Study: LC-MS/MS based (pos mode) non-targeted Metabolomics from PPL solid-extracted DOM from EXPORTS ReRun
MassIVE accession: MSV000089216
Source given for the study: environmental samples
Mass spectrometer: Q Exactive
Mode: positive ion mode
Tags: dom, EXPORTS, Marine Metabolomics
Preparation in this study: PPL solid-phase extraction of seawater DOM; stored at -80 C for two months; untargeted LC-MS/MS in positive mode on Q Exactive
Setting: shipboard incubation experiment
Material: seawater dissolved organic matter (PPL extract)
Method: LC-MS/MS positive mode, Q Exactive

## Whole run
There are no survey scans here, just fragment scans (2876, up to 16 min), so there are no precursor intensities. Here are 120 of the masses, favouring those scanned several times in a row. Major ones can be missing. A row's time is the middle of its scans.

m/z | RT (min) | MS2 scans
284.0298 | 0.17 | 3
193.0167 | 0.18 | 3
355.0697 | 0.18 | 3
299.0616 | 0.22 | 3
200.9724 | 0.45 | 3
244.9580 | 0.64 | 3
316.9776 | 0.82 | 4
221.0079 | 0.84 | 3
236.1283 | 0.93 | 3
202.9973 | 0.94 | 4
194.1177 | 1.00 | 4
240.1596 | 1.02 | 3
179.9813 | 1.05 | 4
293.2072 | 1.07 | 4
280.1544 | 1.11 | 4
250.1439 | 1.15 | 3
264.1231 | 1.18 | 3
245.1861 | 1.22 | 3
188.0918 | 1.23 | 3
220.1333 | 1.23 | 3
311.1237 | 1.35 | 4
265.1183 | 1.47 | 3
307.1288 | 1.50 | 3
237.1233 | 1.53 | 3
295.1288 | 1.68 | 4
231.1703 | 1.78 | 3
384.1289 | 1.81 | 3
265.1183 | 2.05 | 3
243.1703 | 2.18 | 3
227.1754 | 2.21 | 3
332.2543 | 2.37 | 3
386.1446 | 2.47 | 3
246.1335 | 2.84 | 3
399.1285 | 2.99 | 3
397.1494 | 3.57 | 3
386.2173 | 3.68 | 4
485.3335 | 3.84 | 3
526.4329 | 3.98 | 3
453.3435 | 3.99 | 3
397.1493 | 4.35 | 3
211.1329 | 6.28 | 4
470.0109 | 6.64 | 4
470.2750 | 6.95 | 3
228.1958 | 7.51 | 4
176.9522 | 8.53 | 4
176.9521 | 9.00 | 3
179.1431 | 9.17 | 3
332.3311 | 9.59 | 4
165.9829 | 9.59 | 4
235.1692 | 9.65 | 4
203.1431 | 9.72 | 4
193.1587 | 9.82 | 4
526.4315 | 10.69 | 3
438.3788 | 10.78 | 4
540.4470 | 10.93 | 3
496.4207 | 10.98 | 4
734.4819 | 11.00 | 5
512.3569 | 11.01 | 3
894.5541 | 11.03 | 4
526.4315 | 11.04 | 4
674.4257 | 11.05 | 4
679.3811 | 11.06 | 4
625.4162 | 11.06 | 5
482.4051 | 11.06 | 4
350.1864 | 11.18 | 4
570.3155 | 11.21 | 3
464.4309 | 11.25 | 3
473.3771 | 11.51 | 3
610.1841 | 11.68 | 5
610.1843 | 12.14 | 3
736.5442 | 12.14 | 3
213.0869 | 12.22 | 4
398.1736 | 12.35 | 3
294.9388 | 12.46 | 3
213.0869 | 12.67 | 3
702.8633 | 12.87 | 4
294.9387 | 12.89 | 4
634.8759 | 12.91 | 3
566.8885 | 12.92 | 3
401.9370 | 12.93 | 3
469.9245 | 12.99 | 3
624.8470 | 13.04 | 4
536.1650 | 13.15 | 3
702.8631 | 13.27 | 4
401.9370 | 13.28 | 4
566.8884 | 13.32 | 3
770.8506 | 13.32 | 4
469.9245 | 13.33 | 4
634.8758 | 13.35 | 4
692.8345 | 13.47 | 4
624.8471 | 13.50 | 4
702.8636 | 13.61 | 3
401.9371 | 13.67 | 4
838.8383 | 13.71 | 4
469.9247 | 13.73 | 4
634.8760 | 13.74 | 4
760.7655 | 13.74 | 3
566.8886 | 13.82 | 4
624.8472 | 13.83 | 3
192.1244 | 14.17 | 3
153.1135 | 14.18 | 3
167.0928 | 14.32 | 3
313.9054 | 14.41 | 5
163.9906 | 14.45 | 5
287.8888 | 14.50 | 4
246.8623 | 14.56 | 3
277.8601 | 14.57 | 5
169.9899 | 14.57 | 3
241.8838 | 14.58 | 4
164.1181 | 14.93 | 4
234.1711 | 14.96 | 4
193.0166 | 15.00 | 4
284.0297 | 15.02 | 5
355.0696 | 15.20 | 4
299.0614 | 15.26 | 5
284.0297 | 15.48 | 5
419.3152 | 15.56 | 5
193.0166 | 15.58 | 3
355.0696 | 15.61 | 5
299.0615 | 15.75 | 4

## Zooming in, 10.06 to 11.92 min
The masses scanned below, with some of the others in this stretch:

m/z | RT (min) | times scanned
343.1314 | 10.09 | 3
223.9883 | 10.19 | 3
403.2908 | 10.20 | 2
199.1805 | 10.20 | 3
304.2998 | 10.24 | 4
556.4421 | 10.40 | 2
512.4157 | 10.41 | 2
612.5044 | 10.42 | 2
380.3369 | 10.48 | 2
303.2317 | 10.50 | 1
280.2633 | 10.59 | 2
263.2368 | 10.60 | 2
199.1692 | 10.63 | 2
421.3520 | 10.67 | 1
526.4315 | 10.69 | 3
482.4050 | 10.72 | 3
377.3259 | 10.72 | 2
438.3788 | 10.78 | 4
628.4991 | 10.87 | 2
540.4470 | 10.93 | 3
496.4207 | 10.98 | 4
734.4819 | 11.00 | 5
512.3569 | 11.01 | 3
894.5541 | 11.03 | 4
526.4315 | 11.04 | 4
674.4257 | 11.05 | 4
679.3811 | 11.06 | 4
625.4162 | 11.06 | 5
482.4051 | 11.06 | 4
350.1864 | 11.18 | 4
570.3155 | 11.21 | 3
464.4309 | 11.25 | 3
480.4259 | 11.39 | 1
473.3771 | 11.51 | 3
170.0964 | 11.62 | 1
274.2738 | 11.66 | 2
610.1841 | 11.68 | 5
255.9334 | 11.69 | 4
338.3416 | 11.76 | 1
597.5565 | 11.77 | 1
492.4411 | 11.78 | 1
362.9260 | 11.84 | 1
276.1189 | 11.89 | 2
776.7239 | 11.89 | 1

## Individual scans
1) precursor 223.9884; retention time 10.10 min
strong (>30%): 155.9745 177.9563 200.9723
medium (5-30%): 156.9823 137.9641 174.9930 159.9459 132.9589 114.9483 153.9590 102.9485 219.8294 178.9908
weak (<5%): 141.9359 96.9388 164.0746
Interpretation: Reads as inorganic or metal-containing ion. Estimated probability 0.80.

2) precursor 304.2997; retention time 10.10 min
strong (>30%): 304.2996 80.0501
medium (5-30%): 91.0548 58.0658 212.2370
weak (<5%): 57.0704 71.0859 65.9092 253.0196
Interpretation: [M]+ of C21H38N; probably Benzododecinium, CCCCCCCCCCCC[N+](C)(C)Cc1ccccc1 or a near isomer. Estimated probability 0.70.
Peak assignments:
  304.2996 C21H38N+ (precursor)
  212.2370 C14H30N+ (C7H8 lost)
  91.0548 C7H7+
  80.0501 C5H6N+
  71.0859 C5H11+
  58.0658 C3H8N+
  57.0704 C4H9+

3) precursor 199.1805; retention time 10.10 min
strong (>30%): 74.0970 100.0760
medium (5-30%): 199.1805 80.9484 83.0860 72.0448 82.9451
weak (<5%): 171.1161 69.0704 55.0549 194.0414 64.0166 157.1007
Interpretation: Ion C11H23N2O+, likely [M+H]+ of C11H22N2O; structure open. Estimated probability 0.95. Class: Organic carbonic acids and derivatives.
Peak assignments:
  199.1805 C11H23N2O+ (precursor)
  100.0760 C5H10NO+ (C6H13N lost)
  83.0860 C6H11+
  74.0970 C4H12N+
  72.0448 C3H6NO+
Chance of each structure for C11H22N2O [M+H]+:
  3-cyclohexyl-1,1-diethylurea, CCN(CC)C(=O)NC1CCCCC1 20%
  something else 80%

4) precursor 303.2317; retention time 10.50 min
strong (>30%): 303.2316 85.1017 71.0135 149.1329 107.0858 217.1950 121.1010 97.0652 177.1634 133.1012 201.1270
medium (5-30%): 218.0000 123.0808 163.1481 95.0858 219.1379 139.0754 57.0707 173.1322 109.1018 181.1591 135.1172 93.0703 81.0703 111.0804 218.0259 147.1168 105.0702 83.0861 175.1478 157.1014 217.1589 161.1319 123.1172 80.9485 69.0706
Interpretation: Composition C20H31O2+; not identified further. Estimated probability 0.99.
Peak assignments:
  303.2316 C20H31O2+ (precursor)
  219.1379 C14H19O2+ (C6H12 lost)
  217.1950 C16H25+ (C4H6O2 lost)
  217.1589 C15H21O+ (C5H10O lost)
  201.1270 C14H17O+
  181.1591 C12H21O+
  177.1634 C13H21+
  175.1478 C13H19+
  173.1322 C13H17+
  163.1481 C12H19+
  161.1319 C12H17+
  157.1014 C12H13+
  149.1329 C11H17+
  147.1168 C11H15+
  139.0754 C8H11O2+
  135.1172 C10H15+
  133.1012 C10H13+
  123.1172 C9H15+
  123.0808 C8H11O+
  121.1010 C9H13+
  111.0804 C7H11O+
  109.1018 C8H13+
  107.0858 C8H11+
  105.0702 C8H9+
  97.0652 C6H9O+
  95.0858 C7H11+
  93.0703 C7H9+
  85.1017 C6H13+
  83.0861 C6H11+
  81.0703 C6H9+
  71.0135 C3H3O2+
  69.0706 C5H9+
  57.0707 C4H9+

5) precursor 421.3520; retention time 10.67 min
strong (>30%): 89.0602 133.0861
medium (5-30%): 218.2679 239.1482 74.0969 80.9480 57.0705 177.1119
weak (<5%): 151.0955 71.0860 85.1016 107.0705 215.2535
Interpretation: Ion C23H49O6+, likely [M+H]+ of C23H48O6; structure open. Estimated probability 0.95.
Peak assignments:
  57.0705 C4H9+
Chance of each structure for C23H48O6 [M+H]+:
  2-[2-[2-[2-(2-tridecoxyethoxy)ethoxy]ethoxy]ethoxy]ethanol, CCCCCCCCCCCCCOCCOCCOCCOCCOCCO 48%
  something else 52%

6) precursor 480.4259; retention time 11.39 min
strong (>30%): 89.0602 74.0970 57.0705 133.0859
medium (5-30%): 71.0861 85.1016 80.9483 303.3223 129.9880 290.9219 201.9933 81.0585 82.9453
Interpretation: Composition C26H58NO6+; not identified further. Estimated probability 0.98. Class: Organooxygen compounds.
Peak assignments:
  85.1016 C6H13+
  71.0861 C5H11+
  57.0705 C4H9+

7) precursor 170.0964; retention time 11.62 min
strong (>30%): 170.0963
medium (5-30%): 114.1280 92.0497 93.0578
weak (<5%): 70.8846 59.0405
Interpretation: Composition C12H12N+; not identified further. Estimated probability 1.00.
Peak assignments:
  170.0963 C12H12N+ (precursor)
  93.0578 C6H7N+•
  92.0497 C6H6N+ (C6H6 lost)

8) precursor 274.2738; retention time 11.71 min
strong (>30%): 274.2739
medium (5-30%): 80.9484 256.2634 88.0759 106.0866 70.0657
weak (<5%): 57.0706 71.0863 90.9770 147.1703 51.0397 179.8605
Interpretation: Composition C16H36NO2+; not identified further. Estimated probability 1.00.
Peak assignments:
  274.2739 C16H36NO2+ (precursor)
  256.2634 C16H34NO+ (H2O lost)
  71.0863 C5H11+
  57.0706 C4H9+

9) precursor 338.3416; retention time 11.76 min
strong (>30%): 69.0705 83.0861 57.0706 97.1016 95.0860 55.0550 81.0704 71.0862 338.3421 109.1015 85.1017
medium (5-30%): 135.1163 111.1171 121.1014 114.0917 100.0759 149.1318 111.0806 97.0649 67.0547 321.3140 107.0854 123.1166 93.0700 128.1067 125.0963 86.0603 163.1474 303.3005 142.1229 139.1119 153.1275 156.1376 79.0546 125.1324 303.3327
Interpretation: Ion C22H44NO+, likely [M+H]+ of C22H43NO; structure open. Estimated probability 0.93. Class: Fatty Acyls.
Peak assignments:
  338.3421 C22H44NO+ (precursor)
  153.1275 C10H17O+
  142.1229 C8H16NO+
  139.1119 C9H15O+
  135.1163 C10H15+
  128.1067 C7H14NO+
  125.1324 C9H17+
  125.0963 C8H13O+
  123.1166 C9H15+
  121.1014 C9H13+
  114.0917 C6H12NO+
  111.1171 C8H15+
  111.0806 C7H11O+
  109.1015 C8H13+
  107.0854 C8H11+
  100.0759 C5H10NO+
  97.1016 C7H13+
  97.0649 C6H9O+
  95.0860 C7H11+
  93.0700 C7H9+
  86.0603 C4H8NO+
  85.1017 C6H13+
  83.0861 C6H11+
  81.0704 C6H9+
  79.0546 C6H7+
  71.0862 C5H11+
  69.0705 C5H9+
  67.0547 C5H7+
  57.0706 C4H9+
  55.0550 C4H7+

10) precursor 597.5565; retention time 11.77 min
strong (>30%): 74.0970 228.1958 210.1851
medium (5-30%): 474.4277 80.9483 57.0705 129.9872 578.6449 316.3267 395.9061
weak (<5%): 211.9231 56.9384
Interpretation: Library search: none. Formula: undetermined. Low-mass fragments fit 74.0970 C4H12N+, 57.0705 C4H9+.

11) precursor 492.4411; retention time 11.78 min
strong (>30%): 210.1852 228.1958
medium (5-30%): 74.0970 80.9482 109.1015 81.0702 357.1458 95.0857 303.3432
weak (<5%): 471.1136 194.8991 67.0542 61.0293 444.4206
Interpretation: Composition C31H58NO3+; not identified further. Estimated probability 0.97.
Peak assignments:
  228.1958 C13H26NO2+
  210.1852 C13H24NO+
  109.1015 C8H13+
  95.0857 C7H11+
  81.0702 C6H9+
  74.0970 C4H12N+

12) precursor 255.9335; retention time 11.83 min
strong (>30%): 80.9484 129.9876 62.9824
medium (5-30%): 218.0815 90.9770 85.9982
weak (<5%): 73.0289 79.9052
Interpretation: Reads as inorganic or metal-containing ion. Estimated probability 0.80.

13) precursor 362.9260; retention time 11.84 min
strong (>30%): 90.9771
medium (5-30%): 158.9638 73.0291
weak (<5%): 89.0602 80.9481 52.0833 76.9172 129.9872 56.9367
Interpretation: Reads as salt cluster ion. Estimated probability 0.94.

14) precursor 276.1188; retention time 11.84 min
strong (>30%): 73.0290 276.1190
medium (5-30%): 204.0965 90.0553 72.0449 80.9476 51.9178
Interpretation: Composition C10H18N3O6+; not identified further. Estimated probability 0.96.
Peak assignments:
  276.1190 C10H18N3O6+ (precursor)
  90.0553 C3H8NO2+
  73.0290 C3H5O2+
  72.0449 C3H6NO+

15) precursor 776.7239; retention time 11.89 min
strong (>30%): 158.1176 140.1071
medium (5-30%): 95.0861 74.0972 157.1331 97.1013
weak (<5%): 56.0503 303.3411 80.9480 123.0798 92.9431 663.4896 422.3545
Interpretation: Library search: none. Formula: undetermined. Low-mass fragments fit 158.1176 C8H16NO2+, 140.1071 C8H14NO+, 97.1013 C7H13+, 95.0861 C7H11+.

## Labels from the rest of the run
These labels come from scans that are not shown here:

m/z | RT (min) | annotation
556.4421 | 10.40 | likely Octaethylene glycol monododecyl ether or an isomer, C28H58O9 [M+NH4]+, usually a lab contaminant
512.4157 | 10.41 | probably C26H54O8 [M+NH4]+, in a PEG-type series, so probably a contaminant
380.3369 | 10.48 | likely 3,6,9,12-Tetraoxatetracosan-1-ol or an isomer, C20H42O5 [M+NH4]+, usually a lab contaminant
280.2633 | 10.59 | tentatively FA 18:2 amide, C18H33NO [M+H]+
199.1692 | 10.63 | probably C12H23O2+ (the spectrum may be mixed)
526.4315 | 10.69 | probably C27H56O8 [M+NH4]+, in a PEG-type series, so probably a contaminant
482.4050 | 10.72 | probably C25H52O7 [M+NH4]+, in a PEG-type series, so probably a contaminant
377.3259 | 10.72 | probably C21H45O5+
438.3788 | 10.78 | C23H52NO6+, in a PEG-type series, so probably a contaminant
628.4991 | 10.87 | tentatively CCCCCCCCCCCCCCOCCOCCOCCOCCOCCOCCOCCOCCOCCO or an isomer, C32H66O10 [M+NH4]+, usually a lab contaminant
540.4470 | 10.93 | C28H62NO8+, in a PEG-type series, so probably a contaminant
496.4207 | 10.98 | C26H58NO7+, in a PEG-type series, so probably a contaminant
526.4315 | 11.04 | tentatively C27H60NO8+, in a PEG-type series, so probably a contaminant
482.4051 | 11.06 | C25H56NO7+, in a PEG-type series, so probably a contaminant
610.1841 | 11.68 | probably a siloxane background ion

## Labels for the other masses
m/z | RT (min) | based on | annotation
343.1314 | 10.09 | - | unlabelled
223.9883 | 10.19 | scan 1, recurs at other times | probably an inorganic or metal-containing ion (perhaps background, or a peak's tail)
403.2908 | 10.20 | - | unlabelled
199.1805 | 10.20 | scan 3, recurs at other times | probably C11H22N2O [M+H]+ (perhaps background, or a peak's tail)
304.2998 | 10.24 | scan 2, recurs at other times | likely Benzododecinium or an isomer, C21H38N [M]+, usually a lab contaminant (perhaps background, or a peak's tail)
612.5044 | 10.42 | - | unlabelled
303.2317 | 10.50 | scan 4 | C20H31O2+
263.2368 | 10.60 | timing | probably [M+H-NH3]+ of the molecule that gives 280.2633 (tentatively FA 18:2 amide)
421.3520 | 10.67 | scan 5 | probably C23H48O6 [M+H]+
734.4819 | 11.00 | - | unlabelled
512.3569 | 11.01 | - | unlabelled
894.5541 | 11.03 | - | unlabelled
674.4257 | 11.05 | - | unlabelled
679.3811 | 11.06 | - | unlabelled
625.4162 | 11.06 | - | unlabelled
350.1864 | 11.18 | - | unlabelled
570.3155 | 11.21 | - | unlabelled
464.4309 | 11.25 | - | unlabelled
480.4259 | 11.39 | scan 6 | C26H58NO6+
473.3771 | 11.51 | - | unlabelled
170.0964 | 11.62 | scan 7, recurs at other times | C12H12N+ (perhaps background, or a peak's tail)
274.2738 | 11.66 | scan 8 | C16H36NO2+
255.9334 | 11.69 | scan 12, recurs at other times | probably an inorganic or metal-containing ion (perhaps background, or a peak's tail)
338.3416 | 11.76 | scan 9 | probably C22H43NO [M+H]+
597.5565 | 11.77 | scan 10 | unlabelled
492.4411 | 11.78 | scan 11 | C31H58NO3+
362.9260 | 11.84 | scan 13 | probably a salt cluster ion
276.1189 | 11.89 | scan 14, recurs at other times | C10H18N3O6+ (perhaps background, or a peak's tail)
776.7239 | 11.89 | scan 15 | unlabelled

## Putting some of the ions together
- At 10.59 min, 2 masses probably come from one molecule, tentatively FA 18:2 amide (C18H33NO): 280.2633 [M+H]+ and 263.2368 [M+H-NH3]+.